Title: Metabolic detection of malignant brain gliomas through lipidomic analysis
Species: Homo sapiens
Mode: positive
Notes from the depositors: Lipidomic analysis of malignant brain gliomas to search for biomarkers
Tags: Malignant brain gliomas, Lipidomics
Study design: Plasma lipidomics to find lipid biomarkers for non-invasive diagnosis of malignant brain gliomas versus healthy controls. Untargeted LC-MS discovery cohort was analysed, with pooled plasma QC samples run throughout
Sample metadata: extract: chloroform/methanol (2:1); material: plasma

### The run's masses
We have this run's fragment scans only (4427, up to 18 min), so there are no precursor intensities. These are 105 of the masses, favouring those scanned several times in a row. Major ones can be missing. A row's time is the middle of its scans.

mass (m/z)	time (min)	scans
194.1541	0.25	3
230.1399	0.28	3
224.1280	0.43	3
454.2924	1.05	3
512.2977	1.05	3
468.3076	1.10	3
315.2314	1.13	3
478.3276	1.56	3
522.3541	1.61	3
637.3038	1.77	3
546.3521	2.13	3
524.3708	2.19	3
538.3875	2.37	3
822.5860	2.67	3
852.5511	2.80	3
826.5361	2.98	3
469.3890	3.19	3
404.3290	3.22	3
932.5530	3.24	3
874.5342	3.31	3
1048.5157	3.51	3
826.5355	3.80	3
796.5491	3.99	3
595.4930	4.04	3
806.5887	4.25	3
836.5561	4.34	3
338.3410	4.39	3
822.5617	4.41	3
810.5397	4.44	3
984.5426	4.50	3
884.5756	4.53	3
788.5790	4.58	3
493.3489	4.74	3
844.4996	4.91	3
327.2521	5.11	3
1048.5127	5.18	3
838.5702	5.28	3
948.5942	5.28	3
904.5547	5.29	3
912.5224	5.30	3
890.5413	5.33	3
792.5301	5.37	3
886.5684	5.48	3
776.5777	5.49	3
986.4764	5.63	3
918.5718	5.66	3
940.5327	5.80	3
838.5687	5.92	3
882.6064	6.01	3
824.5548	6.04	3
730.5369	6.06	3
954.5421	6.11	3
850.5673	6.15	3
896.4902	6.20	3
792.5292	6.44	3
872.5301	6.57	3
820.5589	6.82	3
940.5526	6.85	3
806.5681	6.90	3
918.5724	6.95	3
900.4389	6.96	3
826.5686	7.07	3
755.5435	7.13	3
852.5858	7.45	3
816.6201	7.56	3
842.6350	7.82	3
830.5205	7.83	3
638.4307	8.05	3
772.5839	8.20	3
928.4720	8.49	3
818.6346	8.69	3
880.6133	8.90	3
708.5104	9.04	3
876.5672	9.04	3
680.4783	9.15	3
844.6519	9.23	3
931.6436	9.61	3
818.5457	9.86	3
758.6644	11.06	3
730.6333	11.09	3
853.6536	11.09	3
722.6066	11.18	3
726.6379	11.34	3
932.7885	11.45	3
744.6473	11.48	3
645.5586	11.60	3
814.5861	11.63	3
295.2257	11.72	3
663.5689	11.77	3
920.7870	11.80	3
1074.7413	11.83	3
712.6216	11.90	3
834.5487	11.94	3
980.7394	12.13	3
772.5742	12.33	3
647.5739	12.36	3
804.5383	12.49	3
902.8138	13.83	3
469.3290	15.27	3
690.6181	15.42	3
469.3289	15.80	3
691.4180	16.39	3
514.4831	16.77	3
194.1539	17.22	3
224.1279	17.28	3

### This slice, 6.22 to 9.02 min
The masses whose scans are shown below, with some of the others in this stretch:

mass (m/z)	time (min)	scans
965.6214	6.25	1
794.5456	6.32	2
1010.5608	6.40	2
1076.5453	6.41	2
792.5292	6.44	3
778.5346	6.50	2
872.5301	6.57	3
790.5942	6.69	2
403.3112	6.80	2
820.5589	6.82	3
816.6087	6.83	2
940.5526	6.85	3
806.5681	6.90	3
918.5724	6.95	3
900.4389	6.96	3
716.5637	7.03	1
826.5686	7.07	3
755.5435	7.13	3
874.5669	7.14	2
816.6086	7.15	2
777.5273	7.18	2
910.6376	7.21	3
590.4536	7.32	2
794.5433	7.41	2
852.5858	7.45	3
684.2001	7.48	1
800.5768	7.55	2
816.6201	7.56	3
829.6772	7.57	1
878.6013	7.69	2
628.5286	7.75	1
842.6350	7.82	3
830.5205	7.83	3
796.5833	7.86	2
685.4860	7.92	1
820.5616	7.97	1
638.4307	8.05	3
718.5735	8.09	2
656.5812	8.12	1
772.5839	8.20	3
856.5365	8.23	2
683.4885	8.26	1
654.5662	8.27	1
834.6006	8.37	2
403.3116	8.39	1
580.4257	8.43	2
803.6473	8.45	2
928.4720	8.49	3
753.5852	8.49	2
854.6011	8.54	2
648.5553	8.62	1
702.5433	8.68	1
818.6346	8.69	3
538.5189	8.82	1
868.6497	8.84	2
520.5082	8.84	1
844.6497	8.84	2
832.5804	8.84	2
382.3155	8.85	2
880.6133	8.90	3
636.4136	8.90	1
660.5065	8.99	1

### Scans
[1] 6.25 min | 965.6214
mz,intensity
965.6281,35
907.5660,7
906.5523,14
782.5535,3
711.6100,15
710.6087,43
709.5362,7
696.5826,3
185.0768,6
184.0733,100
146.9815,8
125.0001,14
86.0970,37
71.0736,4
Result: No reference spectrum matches. No formula scored well. Mass differences fit C3H9N to 906.5523. By mass alone: 86.0970 C5H12N+.

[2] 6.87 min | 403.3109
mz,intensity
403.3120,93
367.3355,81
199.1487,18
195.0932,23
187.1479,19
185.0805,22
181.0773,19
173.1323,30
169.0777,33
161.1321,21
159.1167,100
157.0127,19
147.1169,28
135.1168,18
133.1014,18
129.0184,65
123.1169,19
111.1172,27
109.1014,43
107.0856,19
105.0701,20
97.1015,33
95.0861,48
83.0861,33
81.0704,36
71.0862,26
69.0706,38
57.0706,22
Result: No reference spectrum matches. No formula scored well. Mass differences fit HCl to 367.3355. By mass alone: 159.1167 C12H15+, 147.1169 C11H15+, 135.1168 C10H15+, 133.1014 C10H13+, 123.1169 C9H15+, 111.1172 C8H15+, 109.1014 C8H13+, 107.0856 C8H11+, 105.0701 C8H9+, 97.1015 C7H13+, 95.0861 C7H11+, 83.0861 C6H11+, 81.0704 C6H9+, 71.0862 C5H11+, 69.0706 C5H9+, 57.0706 C4H9+.

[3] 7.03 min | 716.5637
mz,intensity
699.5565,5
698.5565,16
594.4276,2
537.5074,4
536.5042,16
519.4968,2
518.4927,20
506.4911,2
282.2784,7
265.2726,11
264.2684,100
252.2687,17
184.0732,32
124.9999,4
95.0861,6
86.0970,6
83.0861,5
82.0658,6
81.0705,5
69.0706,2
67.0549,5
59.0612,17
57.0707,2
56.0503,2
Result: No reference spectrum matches. Candidate ion formulas, none certain: C47H74NO4+, score 0.46. Mass differences fit H2O to 698.5565, C6H12O6 to 536.5042. By mass alone: 95.0861 C7H11+, 86.0970 C5H12N+, 82.0658 C5H8N+, 81.0705 C6H9+, 59.0612 C2H7N2+.

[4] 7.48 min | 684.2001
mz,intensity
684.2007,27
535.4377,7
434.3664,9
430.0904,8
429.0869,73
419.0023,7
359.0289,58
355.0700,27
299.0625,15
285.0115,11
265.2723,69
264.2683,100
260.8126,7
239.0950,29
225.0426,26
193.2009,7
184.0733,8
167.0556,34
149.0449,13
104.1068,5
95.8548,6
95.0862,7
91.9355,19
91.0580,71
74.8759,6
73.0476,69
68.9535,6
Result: Likely siloxane background ion. A better scan would help confirm this.

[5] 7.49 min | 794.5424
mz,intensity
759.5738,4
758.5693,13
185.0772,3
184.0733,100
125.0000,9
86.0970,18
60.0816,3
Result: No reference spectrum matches. No formula scored well. Mass differences fit HCl to 758.5693. By mass alone: 86.0970 C5H12N+.

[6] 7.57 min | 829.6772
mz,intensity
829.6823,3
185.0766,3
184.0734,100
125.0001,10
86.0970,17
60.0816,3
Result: Tentative composition C47H94N2O7P+.
Assigned peaks: 86.0970: C5H12N+ | 125.0001: C2H6O4P+ | 829.6823: C47H94N2O7P+ precursor

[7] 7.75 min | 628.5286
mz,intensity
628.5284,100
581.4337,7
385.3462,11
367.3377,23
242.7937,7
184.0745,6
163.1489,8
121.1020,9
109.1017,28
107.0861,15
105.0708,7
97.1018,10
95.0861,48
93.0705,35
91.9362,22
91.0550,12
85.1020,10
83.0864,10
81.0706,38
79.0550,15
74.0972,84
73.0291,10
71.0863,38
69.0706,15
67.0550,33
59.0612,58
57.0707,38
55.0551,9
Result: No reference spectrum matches. No formula scored well. By mass alone: 163.1489 C12H19+, 121.1020 C9H13+, 109.1017 C8H13+, 107.0861 C8H11+, 105.0708 C8H9+, 97.1018 C7H13+, 95.0861 C7H11+, 93.0705 C7H9+, 91.0550 C7H7+, 85.1020 C6H13+, 83.0864 C6H11+, 81.0706 C6H9+, 79.0550 C6H7+, 74.0972 C4H12N+, 73.0291 C3H5O2+, 71.0863 C5H11+, 69.0706 C5H9+, 67.0550 C5H7+, 59.0612 C2H7N2+, 57.0707 C4H9+, 55.0551 C4H7+.

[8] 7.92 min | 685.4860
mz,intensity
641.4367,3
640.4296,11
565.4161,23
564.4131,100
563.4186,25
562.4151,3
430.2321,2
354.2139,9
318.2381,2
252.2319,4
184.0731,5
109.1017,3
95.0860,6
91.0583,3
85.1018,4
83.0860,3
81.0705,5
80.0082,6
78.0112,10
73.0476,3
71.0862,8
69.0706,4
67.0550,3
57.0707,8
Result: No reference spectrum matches. No formula scored well. Mass differences fit C2H7N to 640.4296. By mass alone: 95.0860 C7H11+, 81.0705 C6H9+, 71.0862 C5H11+, 57.0707 C4H9+.

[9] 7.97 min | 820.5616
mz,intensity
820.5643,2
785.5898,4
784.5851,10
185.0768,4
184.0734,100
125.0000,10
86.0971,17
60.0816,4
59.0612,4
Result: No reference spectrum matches. No formula scored well. Mass differences fit HCl to 784.5851. By mass alone: 86.0971 C5H12N+.

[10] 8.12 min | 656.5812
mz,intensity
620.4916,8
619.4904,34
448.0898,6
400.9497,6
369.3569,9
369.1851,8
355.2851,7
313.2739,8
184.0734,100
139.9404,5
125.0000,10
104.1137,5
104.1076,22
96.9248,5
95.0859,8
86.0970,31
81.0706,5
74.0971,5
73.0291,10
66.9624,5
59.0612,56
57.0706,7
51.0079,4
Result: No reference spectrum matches. No formula scored well. By mass alone: 104.1076 C5H14NO+, 95.0859 C7H11+, 86.0970 C5H12N+, 81.0706 C6H9+, 74.0971 C4H12N+, 73.0291 C3H5O2+, 59.0612 C2H7N2+, 57.0706 C4H9+. Commonly read as 104.1076 (choline), though other structures fit.

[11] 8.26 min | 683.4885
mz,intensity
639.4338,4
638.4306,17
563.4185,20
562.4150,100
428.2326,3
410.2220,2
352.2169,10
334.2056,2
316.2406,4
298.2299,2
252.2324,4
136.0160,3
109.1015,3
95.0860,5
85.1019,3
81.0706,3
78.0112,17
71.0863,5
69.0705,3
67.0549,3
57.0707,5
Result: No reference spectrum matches. No formula scored well. Mass differences fit C2H7N to 638.4306. By mass alone: 95.0860 C7H11+, 71.0863 C5H11+, 57.0707 C4H9+.

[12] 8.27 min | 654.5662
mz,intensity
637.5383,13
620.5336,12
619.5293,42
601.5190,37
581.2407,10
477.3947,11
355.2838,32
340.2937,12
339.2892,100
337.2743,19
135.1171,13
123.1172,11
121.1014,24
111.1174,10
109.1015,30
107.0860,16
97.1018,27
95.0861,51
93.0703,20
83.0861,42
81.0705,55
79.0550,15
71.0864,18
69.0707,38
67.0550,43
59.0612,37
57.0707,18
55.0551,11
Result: Tentative composition C39H76NO6+.
Assigned peaks: 55.0551: C4H7+ | 57.0707: C4H9+ | 67.0550: C5H7+ | 69.0707: C5H9+ | 71.0864: C5H11+ | 79.0550: C6H7+ | 81.0705: C6H9+ | 83.0861: C6H11+ | 93.0703: C7H9+ | 95.0861: C7H11+ | 97.1018: C7H13+ | 107.0860: C8H11+ | 109.1015: C8H13+ | 111.1174: C8H15+ | 121.1014: C9H13+ | 123.1172: C9H15+ | 135.1171: C10H15+ | 337.2743: C21H37O3+ | 339.2892: C21H39O3+ | 355.2838: C21H39O4+ | 601.5190: C39H69O4+ | 619.5293: C39H71O5+ | 637.5383: C39H73O6+

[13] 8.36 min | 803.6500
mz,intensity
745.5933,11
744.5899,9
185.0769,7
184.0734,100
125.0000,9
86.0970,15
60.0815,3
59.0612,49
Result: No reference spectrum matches. No formula scored well. By mass alone: 86.0970 C5H12N+, 59.0612 C2H7N2+.

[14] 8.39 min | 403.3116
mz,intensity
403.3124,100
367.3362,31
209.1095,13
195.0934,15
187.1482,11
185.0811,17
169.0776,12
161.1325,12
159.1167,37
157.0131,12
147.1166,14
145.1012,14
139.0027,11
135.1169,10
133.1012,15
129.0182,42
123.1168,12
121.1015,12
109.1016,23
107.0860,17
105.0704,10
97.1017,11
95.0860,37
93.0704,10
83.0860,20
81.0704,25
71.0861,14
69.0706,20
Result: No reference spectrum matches. No formula scored well. Mass differences fit HCl to 367.3362. By mass alone: 161.1325 C12H17+, 145.1012 C11H13+, 135.1169 C10H15+, 133.1012 C10H13+, 123.1168 C9H15+, 121.1015 C9H13+, 109.1016 C8H13+, 107.0860 C8H11+, 105.0704 C8H9+, 97.1017 C7H13+, 95.0860 C7H11+, 93.0704 C7H9+, 83.0860 C6H11+, 81.0704 C6H9+, 71.0861 C5H11+, 69.0706 C5H9+.

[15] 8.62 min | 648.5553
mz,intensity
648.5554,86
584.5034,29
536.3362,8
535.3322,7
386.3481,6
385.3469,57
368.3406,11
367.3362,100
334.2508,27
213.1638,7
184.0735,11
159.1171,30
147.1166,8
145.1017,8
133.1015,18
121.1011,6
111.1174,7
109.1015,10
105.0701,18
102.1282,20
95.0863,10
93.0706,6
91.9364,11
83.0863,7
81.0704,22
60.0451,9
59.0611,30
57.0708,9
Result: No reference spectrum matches. No formula scored well. By mass alone: 159.1171 C12H15+, 145.1017 C11H13+, 133.1015 C10H13+, 121.1011 C9H13+, 111.1174 C8H15+, 109.1015 C8H13+, 105.0701 C8H9+, 102.1282 C6H16N+, 95.0863 C7H11+, 93.0706 C7H9+, 83.0863 C6H11+, 81.0704 C6H9+, 60.0451 C2H6NO+, 59.0611 C2H7N2+, 57.0708 C4H9+.

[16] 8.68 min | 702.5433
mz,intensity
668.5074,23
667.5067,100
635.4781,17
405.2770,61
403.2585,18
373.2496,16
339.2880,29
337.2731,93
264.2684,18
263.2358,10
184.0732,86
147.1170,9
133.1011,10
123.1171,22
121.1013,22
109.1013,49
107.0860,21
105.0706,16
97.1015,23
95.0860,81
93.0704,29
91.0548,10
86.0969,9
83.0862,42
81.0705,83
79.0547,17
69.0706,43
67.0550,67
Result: Formula only (level 4): ion C39H77NO7P+; adduct uncertain.
Assigned peaks: 67.0550: C5H7+ | 69.0706: C5H9+ | 79.0547: C6H7+ | 81.0705: C6H9+ | 83.0862: C6H11+ | 86.0969: C5H12N+ | 91.0548: C7H7+ | 93.0704: C7H9+ | 95.0860: C7H11+ | 97.1015: C7H13+ | 105.0706: C8H9+ | 107.0860: C8H11+ | 109.1013: C8H13+ | 121.1013: C9H13+ | 123.1171: C9H15+ | 133.1011: C10H13+ | 147.1170: C11H15+ | 263.2358: C18H31O+ | 264.2684: C18H34N+ | 337.2731: C21H37O3+ | 339.2880: C21H39O3+ | 373.2496: C20H38O4P+ | 405.2770: C21H42O5P+ | 635.4781: C38H68O5P+ | 667.5067: C39H72O6P+

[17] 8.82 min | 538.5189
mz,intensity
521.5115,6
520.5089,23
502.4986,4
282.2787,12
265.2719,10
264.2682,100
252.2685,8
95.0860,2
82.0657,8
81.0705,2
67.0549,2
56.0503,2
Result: Level 3: Cer 18:1;O2/16:0 | C34H67NO3 | [M+H]+.
Assigned peaks: 82.0657: C5H8N+ | 252.2685: C17H34N+ | 264.2682: C18H34N+ | 282.2787: C18H36NO+ | 502.4986: C34H64NO+ | 520.5089: C34H66NO2+

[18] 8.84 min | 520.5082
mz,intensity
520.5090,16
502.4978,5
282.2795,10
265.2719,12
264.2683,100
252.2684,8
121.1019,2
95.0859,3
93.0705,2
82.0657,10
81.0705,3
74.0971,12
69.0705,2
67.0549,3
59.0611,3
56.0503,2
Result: Appears at about the same time as scan 17, and the two masses fit one molecule, C34H67NO3, as [M+H]+ there and [M+H-H2O]+ here. The ion is then C34H66NO2+.
Assigned peaks: 74.0971: C4H12N+ | 82.0657: C5H8N+ | 252.2684: C17H34N+ | 264.2683: C18H34N+ | 282.2795: C18H36NO+ | 502.4978: C34H64NO+ | 520.5090: C34H66NO2+ precursor

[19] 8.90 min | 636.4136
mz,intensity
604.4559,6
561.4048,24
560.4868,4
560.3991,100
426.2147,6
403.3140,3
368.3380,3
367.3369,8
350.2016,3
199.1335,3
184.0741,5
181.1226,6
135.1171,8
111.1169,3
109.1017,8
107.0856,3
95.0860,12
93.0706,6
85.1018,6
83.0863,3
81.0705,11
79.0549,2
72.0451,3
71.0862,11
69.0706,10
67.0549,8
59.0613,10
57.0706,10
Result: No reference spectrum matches. No formula scored well. By mass alone: 135.1171 C10H15+, 109.1017 C8H13+, 95.0860 C7H11+, 93.0706 C7H9+, 85.1018 C6H13+, 81.0705 C6H9+, 71.0862 C5H11+, 69.0706 C5H9+, 67.0549 C5H7+, 59.0613 C2H7N2+, 57.0706 C4H9+.

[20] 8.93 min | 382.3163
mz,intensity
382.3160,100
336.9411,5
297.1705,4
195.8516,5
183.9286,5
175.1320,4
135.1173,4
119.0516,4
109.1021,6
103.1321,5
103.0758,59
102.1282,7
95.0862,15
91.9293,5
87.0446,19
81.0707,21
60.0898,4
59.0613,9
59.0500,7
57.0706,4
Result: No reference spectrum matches. Candidate ion formulas, none certain: C20H40N5O2+, score 0.13. By mass alone: 135.1173 C10H15+, 109.1021 C8H13+, 102.1282 C6H16N+, 95.0862 C7H11+, 87.0446 C4H7O2+, 81.0707 C6H9+, 59.0613 C2H7N2+, 59.0500 C3H7O+, 57.0706 C4H9+.

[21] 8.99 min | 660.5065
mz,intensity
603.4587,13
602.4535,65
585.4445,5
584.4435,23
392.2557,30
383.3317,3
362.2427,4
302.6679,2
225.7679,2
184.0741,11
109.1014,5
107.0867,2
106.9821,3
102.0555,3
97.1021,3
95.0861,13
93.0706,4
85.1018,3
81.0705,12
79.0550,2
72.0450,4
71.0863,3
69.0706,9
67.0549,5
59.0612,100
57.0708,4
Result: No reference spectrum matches. No formula scored well. By mass alone: 109.1014 C8H13+, 95.0861 C7H11+, 81.0705 C6H9+, 69.0706 C5H9+, 67.0549 C5H7+, 59.0612 C2H7N2+.

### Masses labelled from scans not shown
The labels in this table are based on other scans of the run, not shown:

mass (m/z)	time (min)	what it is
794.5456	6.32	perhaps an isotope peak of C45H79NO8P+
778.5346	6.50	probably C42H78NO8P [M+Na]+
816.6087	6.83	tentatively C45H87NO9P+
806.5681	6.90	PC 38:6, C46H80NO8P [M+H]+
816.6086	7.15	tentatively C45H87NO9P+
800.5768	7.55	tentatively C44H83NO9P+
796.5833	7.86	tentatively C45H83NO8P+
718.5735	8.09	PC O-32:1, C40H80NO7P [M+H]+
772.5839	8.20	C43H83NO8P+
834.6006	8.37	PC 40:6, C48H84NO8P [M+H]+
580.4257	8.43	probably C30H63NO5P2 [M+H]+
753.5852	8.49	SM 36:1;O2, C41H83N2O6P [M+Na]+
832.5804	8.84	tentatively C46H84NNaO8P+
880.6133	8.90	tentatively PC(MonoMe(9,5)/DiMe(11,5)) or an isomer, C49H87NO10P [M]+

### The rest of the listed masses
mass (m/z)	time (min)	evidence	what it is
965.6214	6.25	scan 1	unassigned
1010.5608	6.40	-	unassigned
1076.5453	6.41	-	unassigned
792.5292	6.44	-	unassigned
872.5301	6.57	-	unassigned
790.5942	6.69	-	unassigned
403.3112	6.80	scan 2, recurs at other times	unassigned (perhaps background, or a peak's tail)
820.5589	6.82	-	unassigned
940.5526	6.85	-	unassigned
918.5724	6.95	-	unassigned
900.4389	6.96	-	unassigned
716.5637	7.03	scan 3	unassigned
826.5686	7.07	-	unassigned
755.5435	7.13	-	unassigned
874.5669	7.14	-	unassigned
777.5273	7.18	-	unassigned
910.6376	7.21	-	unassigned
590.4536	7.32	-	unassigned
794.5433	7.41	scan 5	unassigned
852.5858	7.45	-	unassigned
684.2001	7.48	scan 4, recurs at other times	probably a siloxane background ion (perhaps background, or a peak's tail)
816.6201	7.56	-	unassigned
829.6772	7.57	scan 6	tentatively C47H94N2O7P+
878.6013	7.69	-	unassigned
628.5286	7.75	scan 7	unassigned
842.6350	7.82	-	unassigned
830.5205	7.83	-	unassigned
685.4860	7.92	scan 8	unassigned
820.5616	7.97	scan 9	unassigned
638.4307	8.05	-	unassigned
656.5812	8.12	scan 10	unassigned
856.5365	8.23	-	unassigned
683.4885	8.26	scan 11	unassigned
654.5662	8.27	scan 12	tentatively C39H76NO6+
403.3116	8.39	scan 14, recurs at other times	unassigned (perhaps background, or a peak's tail)
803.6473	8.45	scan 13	unassigned
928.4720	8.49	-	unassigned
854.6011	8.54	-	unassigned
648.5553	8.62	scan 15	unassigned
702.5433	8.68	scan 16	C39H77NO7P+
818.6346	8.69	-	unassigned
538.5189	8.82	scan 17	Cer 18:1;O2/16:0, C34H67NO3 [M+H]+
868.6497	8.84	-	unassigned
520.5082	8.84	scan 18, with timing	probably [M+H-H2O]+ of the molecule that gives 538.5189 (Cer 18:1;O2/16:0)
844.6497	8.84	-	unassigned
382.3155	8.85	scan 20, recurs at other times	unassigned (perhaps background, or a peak's tail)
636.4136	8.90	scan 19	unassigned
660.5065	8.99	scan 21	unassigned

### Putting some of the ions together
- At 8.82 min, 2 masses probably come from one molecule, Cer 18:1;O2/16:0 (C34H67NO3): 538.5189 [M+H]+ and 520.5082 [M+H-H2O]+.